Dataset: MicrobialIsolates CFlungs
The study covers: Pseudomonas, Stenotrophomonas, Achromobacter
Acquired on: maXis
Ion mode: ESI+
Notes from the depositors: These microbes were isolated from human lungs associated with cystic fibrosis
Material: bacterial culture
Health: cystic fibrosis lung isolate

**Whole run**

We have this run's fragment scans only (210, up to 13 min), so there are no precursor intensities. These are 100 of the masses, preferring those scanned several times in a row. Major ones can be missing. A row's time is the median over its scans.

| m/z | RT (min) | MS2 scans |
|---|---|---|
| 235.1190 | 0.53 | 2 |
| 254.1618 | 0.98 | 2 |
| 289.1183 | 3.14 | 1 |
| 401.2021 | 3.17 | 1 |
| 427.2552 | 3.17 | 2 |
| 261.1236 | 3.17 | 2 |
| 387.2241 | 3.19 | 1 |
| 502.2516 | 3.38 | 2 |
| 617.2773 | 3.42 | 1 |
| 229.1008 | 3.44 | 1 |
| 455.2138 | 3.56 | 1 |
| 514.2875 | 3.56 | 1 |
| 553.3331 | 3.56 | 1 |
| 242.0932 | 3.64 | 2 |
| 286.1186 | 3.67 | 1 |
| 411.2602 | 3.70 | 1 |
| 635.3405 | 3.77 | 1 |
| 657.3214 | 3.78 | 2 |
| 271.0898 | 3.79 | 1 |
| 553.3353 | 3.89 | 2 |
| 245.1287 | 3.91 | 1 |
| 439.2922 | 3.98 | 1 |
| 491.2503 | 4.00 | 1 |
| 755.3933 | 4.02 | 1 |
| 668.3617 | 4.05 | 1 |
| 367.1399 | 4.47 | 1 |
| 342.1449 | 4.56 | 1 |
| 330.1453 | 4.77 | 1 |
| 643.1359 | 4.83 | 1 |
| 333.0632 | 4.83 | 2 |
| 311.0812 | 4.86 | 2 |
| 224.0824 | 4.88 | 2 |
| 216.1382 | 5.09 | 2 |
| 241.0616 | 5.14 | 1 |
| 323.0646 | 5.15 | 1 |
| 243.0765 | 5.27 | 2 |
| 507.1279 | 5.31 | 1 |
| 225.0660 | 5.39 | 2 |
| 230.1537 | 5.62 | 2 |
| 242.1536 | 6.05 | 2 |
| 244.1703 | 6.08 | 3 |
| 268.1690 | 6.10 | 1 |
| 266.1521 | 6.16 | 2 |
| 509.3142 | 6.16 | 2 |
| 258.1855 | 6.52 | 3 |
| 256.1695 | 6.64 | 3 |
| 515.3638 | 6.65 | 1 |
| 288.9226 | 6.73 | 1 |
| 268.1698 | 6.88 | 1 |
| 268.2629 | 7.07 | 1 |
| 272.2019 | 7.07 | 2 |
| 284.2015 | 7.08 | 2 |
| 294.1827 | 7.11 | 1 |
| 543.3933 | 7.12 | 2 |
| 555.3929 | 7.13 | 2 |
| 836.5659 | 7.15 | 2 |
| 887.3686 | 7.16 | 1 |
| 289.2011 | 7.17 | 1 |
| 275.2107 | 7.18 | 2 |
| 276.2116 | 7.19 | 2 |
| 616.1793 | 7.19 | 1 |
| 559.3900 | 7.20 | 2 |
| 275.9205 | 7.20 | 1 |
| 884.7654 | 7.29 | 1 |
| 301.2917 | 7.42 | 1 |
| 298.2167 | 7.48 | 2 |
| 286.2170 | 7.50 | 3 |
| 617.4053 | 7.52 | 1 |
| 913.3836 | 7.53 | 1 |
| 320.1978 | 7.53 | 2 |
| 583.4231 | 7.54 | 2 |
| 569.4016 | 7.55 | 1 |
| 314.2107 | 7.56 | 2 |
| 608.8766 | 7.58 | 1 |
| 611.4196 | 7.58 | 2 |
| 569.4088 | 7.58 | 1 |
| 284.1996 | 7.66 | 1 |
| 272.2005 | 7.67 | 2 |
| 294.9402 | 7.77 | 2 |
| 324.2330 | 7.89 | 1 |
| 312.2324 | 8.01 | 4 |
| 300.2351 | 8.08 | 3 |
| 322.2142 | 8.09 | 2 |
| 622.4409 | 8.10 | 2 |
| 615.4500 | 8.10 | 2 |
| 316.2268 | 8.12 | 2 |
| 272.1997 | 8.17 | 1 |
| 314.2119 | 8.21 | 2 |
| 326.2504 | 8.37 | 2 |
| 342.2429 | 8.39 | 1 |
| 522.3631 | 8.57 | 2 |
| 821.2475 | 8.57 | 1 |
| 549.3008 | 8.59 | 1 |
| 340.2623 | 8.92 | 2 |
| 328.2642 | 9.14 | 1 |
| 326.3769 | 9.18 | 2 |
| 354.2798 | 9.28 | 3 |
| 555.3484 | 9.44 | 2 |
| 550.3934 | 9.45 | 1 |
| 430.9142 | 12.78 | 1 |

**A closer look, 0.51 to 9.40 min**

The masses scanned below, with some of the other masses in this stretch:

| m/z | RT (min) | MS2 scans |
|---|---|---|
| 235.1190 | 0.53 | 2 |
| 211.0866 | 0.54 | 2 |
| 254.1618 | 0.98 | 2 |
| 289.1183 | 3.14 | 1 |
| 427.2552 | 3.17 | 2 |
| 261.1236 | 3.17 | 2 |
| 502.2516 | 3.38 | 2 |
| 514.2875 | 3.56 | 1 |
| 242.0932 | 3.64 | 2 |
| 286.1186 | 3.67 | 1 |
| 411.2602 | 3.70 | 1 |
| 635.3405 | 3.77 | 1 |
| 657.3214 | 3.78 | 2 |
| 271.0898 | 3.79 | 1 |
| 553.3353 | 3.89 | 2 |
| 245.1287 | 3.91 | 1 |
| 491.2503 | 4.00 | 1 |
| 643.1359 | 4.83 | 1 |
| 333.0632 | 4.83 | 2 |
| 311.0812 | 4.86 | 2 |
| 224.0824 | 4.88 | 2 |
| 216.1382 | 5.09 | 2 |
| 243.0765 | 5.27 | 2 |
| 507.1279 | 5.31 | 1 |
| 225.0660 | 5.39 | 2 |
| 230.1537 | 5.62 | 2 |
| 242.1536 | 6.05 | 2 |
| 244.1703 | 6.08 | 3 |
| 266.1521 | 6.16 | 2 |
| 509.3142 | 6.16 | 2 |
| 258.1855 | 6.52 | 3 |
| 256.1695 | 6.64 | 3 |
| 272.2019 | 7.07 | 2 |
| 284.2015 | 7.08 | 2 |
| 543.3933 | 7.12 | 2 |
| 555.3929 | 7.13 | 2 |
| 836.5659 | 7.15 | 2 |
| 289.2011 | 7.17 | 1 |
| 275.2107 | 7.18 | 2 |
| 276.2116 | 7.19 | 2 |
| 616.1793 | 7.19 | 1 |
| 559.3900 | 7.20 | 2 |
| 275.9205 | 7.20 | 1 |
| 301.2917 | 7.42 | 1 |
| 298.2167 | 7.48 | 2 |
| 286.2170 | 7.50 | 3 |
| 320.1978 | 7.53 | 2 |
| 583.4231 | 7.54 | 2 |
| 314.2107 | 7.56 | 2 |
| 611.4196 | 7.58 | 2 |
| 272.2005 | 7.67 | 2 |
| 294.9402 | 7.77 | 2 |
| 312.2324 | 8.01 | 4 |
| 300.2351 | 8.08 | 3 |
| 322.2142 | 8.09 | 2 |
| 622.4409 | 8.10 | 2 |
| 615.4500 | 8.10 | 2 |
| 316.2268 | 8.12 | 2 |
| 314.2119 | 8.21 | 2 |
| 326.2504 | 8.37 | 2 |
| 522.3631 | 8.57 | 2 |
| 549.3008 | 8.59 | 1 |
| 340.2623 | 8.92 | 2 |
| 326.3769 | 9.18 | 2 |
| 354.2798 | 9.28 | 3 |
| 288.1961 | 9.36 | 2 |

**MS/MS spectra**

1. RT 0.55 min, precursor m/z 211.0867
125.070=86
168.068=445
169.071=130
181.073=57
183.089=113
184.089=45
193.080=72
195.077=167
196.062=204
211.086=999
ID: Tentative composition C13H11N2O+. This spectrum alone may not be enough to confirm it.

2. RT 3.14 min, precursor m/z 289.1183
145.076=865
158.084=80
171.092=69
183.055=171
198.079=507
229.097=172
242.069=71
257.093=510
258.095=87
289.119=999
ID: Tentative composition C15H17N2O4+. (p = 0.60).
Peak formulas, by exact mass:
145.076 C9H9N2+ (loss of C6H8O4)
171.092 C11H11N2+ (loss of C4H6O4)
183.055 C11H7N2O+ (loss of C4H10O3)
198.079 C12H10N2O+•
229.097 C13H13N2O2+ (loss of C2H4O2)
257.093 C14H13N2O3+ (loss of CH4O)
289.119 C15H17N2O4+ precursor

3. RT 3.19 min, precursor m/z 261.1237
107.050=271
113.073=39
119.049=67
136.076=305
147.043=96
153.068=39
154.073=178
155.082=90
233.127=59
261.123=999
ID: [M+H]+ of C14H16N2O3; probably cyclo(tyrosyl-prolyl), O=C1NC(Cc2ccc(O)cc2)C(=O)N2CCCC12 or a near isomer. (p = 0.86). Likely class: Carboxylic acids and derivatives.
Peak formulas, by exact mass:
107.050 C7H7O+ (loss of C7H10N2O2)
119.049 C8H7O+ (loss of C6H10N2O2)
136.076 C8H10NO+ (loss of C6H7NO2)
147.043 C9H7O2+ (loss of C5H10N2O)
155.082 C7H11N2O2+ (loss of C7H6O)
233.127 C13H17N2O2+ (loss of CO)
261.123 C14H17N2O3+ precursor

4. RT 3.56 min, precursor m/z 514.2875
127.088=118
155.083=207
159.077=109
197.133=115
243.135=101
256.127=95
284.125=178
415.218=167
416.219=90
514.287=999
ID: C23H40N5O8+; most likely C23H39N5O8 as [M+H]+. No structure assigned. (p = 0.93).
Peak formulas, by exact mass:
159.077 C6H11N2O3+
197.133 C15H17+
243.135 C11H19N2O4+
284.125 C12H18N3O5+
415.218 C18H31N4O7+ (loss of C5H9NO)
416.219 C22H30N3O5+
514.287 C23H40N5O8+ precursor

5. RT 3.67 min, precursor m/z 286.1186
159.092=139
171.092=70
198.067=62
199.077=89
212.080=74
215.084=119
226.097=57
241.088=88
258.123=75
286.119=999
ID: Neutral losses: CO to 258.123, C2H4O2 to 226.097. Fragments with one fitting formula: 171.092 C11H11N2+, 159.092 C10H11N2+. Commonly read as 159.092 (tryptophan immonium), though other structures fit.

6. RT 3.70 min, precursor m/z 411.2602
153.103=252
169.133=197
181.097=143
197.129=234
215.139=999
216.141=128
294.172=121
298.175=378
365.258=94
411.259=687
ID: C20H35N4O5+; most likely C20H34N4O5 as [M+H]+. No structure assigned. (p = 0.84).
Peak formulas, by exact mass:
153.103 C8H13N2O+
169.133 C9H17N2O+
181.097 C9H13N2O2+
197.129 C10H17N2O2+
215.139 C10H19N2O3+ (loss of C10H16N2O2)
294.172 C19H22N2O+•
298.175 C14H24N3O4+ (loss of C6H11NO)
411.259 C20H35N4O5+ precursor

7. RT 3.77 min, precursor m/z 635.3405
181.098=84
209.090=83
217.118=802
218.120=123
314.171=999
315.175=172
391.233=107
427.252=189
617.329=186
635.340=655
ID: C30H47N6O9+; most likely C30H46N6O9 as [M+H]+. No structure assigned. (p = 0.90).
Peak formulas, by exact mass:
217.118 C9H17N2O4+
314.171 C14H24N3O5+
427.252 C15H35N6O8+
617.329 C30H45N6O8+ (loss of H2O)
635.340 C30H47N6O9+ precursor
Structure candidates for C30H46N6O9 [M+H]+, most likely first:
CC(C)CC(NC(=O)C1CCCN1C(=O)C1CCC(=O)N1)C(=O)N1CCCC1C(=O)N1CCCC1C(=O)NC(C(=O)O)C(C)O (in silico) 0.13
CCC(C)C(NC(=O)C1CCCN1C(=O)C1CCC(=O)N1)C(=O)N1CCCC1C(=O)N1CCCC1C(=O)NC(C(=O)O)C(C)O (in silico) 0.03
other 0.84

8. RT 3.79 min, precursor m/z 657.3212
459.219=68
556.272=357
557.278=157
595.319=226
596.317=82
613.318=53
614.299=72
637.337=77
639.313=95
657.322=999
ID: Elutes with scan 7, and the two masses fit one molecule, C30H46N6O9, as [M+H]+ there and [M+Na]+ here. The ion is then C30H46N6NaO9+.
Peak formulas, by exact mass:
556.272 C26H39N5NaO7+ (loss of C4H7NO2)
639.313 C30H44N6NaO8+ (loss of H2O)
657.322 C30H46N6NaO9+ precursor

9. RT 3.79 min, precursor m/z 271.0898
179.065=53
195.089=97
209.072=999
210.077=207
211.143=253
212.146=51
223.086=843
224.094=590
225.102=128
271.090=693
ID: Tentative composition C15H15N2OS+. (p = 0.51).
Peak formulas, by exact mass:
209.072 C13H9N2O+ (loss of C2H6S)
223.086 C14H11N2O+ (loss of CH4S)
224.094 C14H12N2O+•
225.102 C14H13N2O+ (loss of CH2S)
271.090 C15H15N2OS+ precursor

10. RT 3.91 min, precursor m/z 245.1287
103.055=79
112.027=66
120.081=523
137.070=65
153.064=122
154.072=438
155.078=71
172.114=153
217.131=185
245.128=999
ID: Tentative composition C14H17N2O2+. This spectrum alone may not be enough to confirm it.

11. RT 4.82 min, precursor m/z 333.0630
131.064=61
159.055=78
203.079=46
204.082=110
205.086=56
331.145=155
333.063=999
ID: Ion formula C12H14N4NaO4S+; adduct and structure open. Another ion of the same compound would help confirm this.

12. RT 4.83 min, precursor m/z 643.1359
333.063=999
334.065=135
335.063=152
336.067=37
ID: Tentative composition C24H28N8NaO8S2+. (p = 0.79)

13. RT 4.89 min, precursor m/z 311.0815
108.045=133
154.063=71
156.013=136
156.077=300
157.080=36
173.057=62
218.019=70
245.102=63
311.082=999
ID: [M+H]+, C12H14N4O4S, COc1cc(NS(=O)(=O)c2ccc(N)cc2)nc(OC)n1, Sulfadimethoxine [level 2] Alternative with the same formula: Sulfadoxine (COc1ncnc(NS(=O)(=O)c2ccc(N)cc2)c1OC). Compound class: Benzene and substituted derivatives.
Peak formulas, by exact mass:
108.045 C6H6NO+
156.077 C6H10N3O2+ (loss of C6H5NO2S)
311.082 C12H15N4O4S+ precursor

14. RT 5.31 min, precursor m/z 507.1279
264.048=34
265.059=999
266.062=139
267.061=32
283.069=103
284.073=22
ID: Candidate ion formulas, none certain: C22H23N2O12+, score 0.08.

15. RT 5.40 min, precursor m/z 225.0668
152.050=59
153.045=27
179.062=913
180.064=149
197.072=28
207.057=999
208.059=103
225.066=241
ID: Tentative composition C13H9N2O2+. This spectrum alone may not be enough to confirm it.

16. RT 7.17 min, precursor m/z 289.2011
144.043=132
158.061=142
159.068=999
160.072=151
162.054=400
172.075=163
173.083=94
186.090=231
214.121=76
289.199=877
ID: Tentative composition C18H26NO2+. What was isolated is the M+1 isotope of that ion. (p = 0.62)

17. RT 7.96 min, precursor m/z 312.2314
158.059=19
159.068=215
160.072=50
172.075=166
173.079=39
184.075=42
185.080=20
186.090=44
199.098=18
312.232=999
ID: C21H30NO+; most likely C21H29NO as [M+H]+. No structure assigned. (p = 0.72). Likely class: Quinolines and derivatives. A better scan would help confirm this.
Peak formulas, by exact mass:
159.068 C10H9NO+•
172.075 C11H10NO+ (loss of C10H20)
184.075 C12H10NO+ (loss of C9H20)
312.232 C21H30NO+ precursor
Structure candidates for C21H29NO [M+H]+, most likely first:
CCCCCCCC=CCCCc1cc(=O)c2ccccc2[nH]1 (in silico) 0.06
2-(3'-(2'-hexylcyclopropyl)propyl)-4-hydroxyquinoline, CCCCCCC1CC1CCCc1cc(=O)c2ccccc2[nH]1 0.04
other 0.90

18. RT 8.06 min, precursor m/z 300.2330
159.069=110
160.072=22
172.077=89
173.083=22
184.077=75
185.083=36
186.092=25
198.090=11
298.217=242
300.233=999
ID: Candidate ion formulas, none certain: C20H30NO+, score 0.89. If right, neutral C20H29NO, [M+H]+. If C20H30NO+: assigned product ions: 186.092 C12H12NO+, 172.077 C11H10NO+.

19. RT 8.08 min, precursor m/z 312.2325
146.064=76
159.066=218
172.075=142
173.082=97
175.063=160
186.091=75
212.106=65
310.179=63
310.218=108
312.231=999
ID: Tentative composition C21H30NO+. A better scan would help confirm this.

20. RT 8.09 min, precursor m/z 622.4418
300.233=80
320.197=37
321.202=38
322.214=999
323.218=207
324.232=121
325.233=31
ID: Candidate ion formulas, none certain: C34H60N3O7+, score 0.12.

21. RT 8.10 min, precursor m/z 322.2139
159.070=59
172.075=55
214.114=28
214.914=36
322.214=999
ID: Ion formula C20H29NNaO+; adduct and structure open. Another ion of the same compound would help confirm this.

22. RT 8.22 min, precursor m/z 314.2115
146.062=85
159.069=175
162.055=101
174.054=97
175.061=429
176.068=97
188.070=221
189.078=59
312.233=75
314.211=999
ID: Tentative composition C20H28NO2+. This spectrum alone may not be enough to confirm it.

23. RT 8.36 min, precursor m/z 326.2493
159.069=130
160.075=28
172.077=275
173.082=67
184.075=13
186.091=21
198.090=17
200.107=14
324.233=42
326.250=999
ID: C22H32NO+; most likely C22H31NO as [M+H]+. No structure assigned.

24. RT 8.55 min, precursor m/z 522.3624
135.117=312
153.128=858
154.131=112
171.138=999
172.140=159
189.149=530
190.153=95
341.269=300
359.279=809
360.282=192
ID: C26H52NO9+; most likely C26H48O9 as [M+NH4]+. No structure assigned. (p = 1.00). Likely class: Fatty Acyls.
Peak formulas, by exact mass:
135.117 C10H15+
153.128 C10H17O+
171.138 C10H19O2+
189.149 C10H21O3+
341.269 C20H37O4+ (loss of C6H15NO5)
359.279 C20H39O5+ (loss of C6H13NO4)

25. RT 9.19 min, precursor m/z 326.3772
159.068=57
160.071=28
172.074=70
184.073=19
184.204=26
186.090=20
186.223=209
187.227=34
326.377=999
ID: Didecyl-dimethylammonium, CCCCCCCCCC[N+](C)(C)CCCCCCCCCC or a close isomer (C22H48N, [M]+).

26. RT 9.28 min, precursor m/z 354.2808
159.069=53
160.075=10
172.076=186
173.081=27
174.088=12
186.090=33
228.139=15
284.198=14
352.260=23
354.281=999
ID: C24H36NO+; most likely C24H35NO as [M+H]+. No structure assigned. (p = 0.92). Likely class: Quinolines and derivatives. A better scan would help confirm this.
Peak formulas, by exact mass:
159.069 C10H9NO+•
172.076 C11H10NO+ (loss of C13H26)
228.139 C15H18NO+ (loss of C9H18)
354.281 C24H36NO+ precursor
Structure candidates for C24H35NO [M+H]+, most likely first:
CCCCCCCCC=CCCCCCc1cc(=O)c2ccccc2[nH]1 (in silico) 0.11
other 0.89

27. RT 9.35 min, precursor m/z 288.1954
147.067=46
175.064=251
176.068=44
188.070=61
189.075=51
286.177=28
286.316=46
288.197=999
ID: Candidate ion formulas, none certain: C18H26NO2+, score 0.44.

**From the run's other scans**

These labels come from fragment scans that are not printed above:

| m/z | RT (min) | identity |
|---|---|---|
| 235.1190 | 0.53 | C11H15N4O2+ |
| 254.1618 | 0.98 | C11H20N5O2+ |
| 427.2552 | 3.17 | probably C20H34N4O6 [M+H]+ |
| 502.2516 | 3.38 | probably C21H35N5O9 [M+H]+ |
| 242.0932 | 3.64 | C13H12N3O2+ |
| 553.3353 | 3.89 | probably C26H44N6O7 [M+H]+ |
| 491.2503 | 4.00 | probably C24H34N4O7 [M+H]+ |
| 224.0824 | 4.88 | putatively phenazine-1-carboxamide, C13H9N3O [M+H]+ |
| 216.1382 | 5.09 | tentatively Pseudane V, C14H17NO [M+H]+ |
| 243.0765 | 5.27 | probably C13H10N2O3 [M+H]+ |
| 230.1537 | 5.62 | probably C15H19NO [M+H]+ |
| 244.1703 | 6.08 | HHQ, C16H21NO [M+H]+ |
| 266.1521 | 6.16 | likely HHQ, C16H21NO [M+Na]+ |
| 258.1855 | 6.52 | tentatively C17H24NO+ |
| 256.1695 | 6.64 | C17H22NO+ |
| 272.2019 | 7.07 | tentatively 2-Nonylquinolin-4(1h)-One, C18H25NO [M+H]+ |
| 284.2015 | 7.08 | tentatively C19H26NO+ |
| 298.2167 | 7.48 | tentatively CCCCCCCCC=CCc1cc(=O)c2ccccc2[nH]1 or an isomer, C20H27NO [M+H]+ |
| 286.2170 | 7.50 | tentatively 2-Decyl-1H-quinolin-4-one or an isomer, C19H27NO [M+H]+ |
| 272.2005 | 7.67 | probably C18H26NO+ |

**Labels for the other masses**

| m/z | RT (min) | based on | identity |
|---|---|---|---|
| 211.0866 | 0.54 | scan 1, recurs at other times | tentatively C13H11N2O+ (perhaps background, or a peak's tail) |
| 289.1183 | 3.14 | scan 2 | tentatively C15H17N2O4+ |
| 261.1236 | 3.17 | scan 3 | likely cyclo(tyrosyl-prolyl) or an isomer, C14H16N2O3 [M+H]+ |
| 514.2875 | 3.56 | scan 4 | probably C23H39N5O8 [M+H]+ |
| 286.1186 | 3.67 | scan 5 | no label |
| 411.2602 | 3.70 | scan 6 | probably C20H34N4O5 [M+H]+ |
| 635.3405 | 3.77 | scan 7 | probably C30H46N6O9 [M+H]+ |
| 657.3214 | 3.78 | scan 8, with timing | probably [M+Na]+ of the molecule that gives 635.3405 (C30H46N6O9) |
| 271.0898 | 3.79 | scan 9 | tentatively C15H15N2OS+ |
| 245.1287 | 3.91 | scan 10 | tentatively C14H17N2O2+ |
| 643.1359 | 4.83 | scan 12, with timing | probably [2M+Na]+ of the molecule that gives 311.0812 (putatively Sulfadimethoxine or an isomer), often an added standard |
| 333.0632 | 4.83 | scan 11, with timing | probably [M+Na]+ of the molecule that gives 311.0812 (putatively Sulfadimethoxine or an isomer), often an added standard |
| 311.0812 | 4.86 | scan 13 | putatively Sulfadimethoxine or an isomer, C12H14N4O4S [M+H]+, often an added standard |
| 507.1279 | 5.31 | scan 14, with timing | probably [2M+Na]+ of the molecule that gives 243.0765 (C13H10N2O3) |
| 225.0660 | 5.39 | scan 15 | tentatively C13H9N2O2+ |
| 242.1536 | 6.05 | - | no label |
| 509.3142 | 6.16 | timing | probably [2M+Na]+ of the molecule that gives 266.1521 (likely HHQ) |
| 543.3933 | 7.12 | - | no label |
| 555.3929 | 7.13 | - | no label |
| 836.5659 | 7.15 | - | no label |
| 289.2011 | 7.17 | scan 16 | perhaps an isotope peak of C18H26NO2+ |
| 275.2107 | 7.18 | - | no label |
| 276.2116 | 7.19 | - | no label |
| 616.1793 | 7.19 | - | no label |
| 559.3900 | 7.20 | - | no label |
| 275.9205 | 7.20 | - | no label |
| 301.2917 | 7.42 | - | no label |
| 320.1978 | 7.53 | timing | probably [M+Na]+ of the molecule that gives 298.2167 (tentatively CCCCCCCCC=CCc1cc(=O)c2ccccc2[nH]1 or an isomer) |
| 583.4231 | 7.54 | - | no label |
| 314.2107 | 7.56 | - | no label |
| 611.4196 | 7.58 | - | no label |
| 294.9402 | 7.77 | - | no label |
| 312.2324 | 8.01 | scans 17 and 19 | probably C21H29NO [M+H]+ |
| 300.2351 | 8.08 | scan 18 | no label |
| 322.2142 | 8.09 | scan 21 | probably C20H29NNaO+ |
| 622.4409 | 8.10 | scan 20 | no label |
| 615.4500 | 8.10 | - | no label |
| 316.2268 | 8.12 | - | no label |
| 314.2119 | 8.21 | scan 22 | tentatively C20H28NO2+ |
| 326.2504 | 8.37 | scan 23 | probably C22H31NO [M+H]+ |
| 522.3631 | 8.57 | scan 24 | probably C26H48O9 [M+NH4]+ |
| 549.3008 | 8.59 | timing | probably [M+2Na-H]+ of the molecule that gives 522.3631 (C26H48O9) |
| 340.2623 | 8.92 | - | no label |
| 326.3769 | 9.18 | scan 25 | likely Didecyl-dimethylammonium or an isomer, C22H48N [M]+, usually a lab contaminant |
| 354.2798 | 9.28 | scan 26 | probably C24H35NO [M+H]+ |
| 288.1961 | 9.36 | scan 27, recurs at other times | no label (perhaps background, or a peak's tail) |

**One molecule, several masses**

- At 3.77 min, 2 masses probably come from one molecule, C30H46N6O9: 635.3405 [M+H]+ and 657.3214 [M+Na]+.
- At 4.86 min, 3 masses probably come from one molecule, putatively Sulfadimethoxine or an isomer (C12H14N4O4S), often an added standard: 311.0812 [M+H]+, 333.0632 [M+Na]+ and 643.1359 [2M+Na]+.
- At 5.27 min, 2 masses probably come from one molecule, C13H10N2O3: 243.0765 [M+H]+ and 507.1279 [2M+Na]+.
- At 6.16 min, 2 masses probably come from one molecule, likely HHQ (C16H21NO): 266.1521 [M+Na]+ and 509.3142 [2M+Na]+.
- At 7.48 min, 2 masses probably come from one molecule, tentatively CCCCCCCCC=CCc1cc(=O)c2ccccc2[nH]1 or an isomer (C20H27NO): 298.2167 [M+H]+ and 320.1978 [M+Na]+.
- At 8.57 min, 2 masses probably come from one molecule, C26H48O9: 522.3631 [M+NH4]+ and 549.3008 [M+2Na-H]+.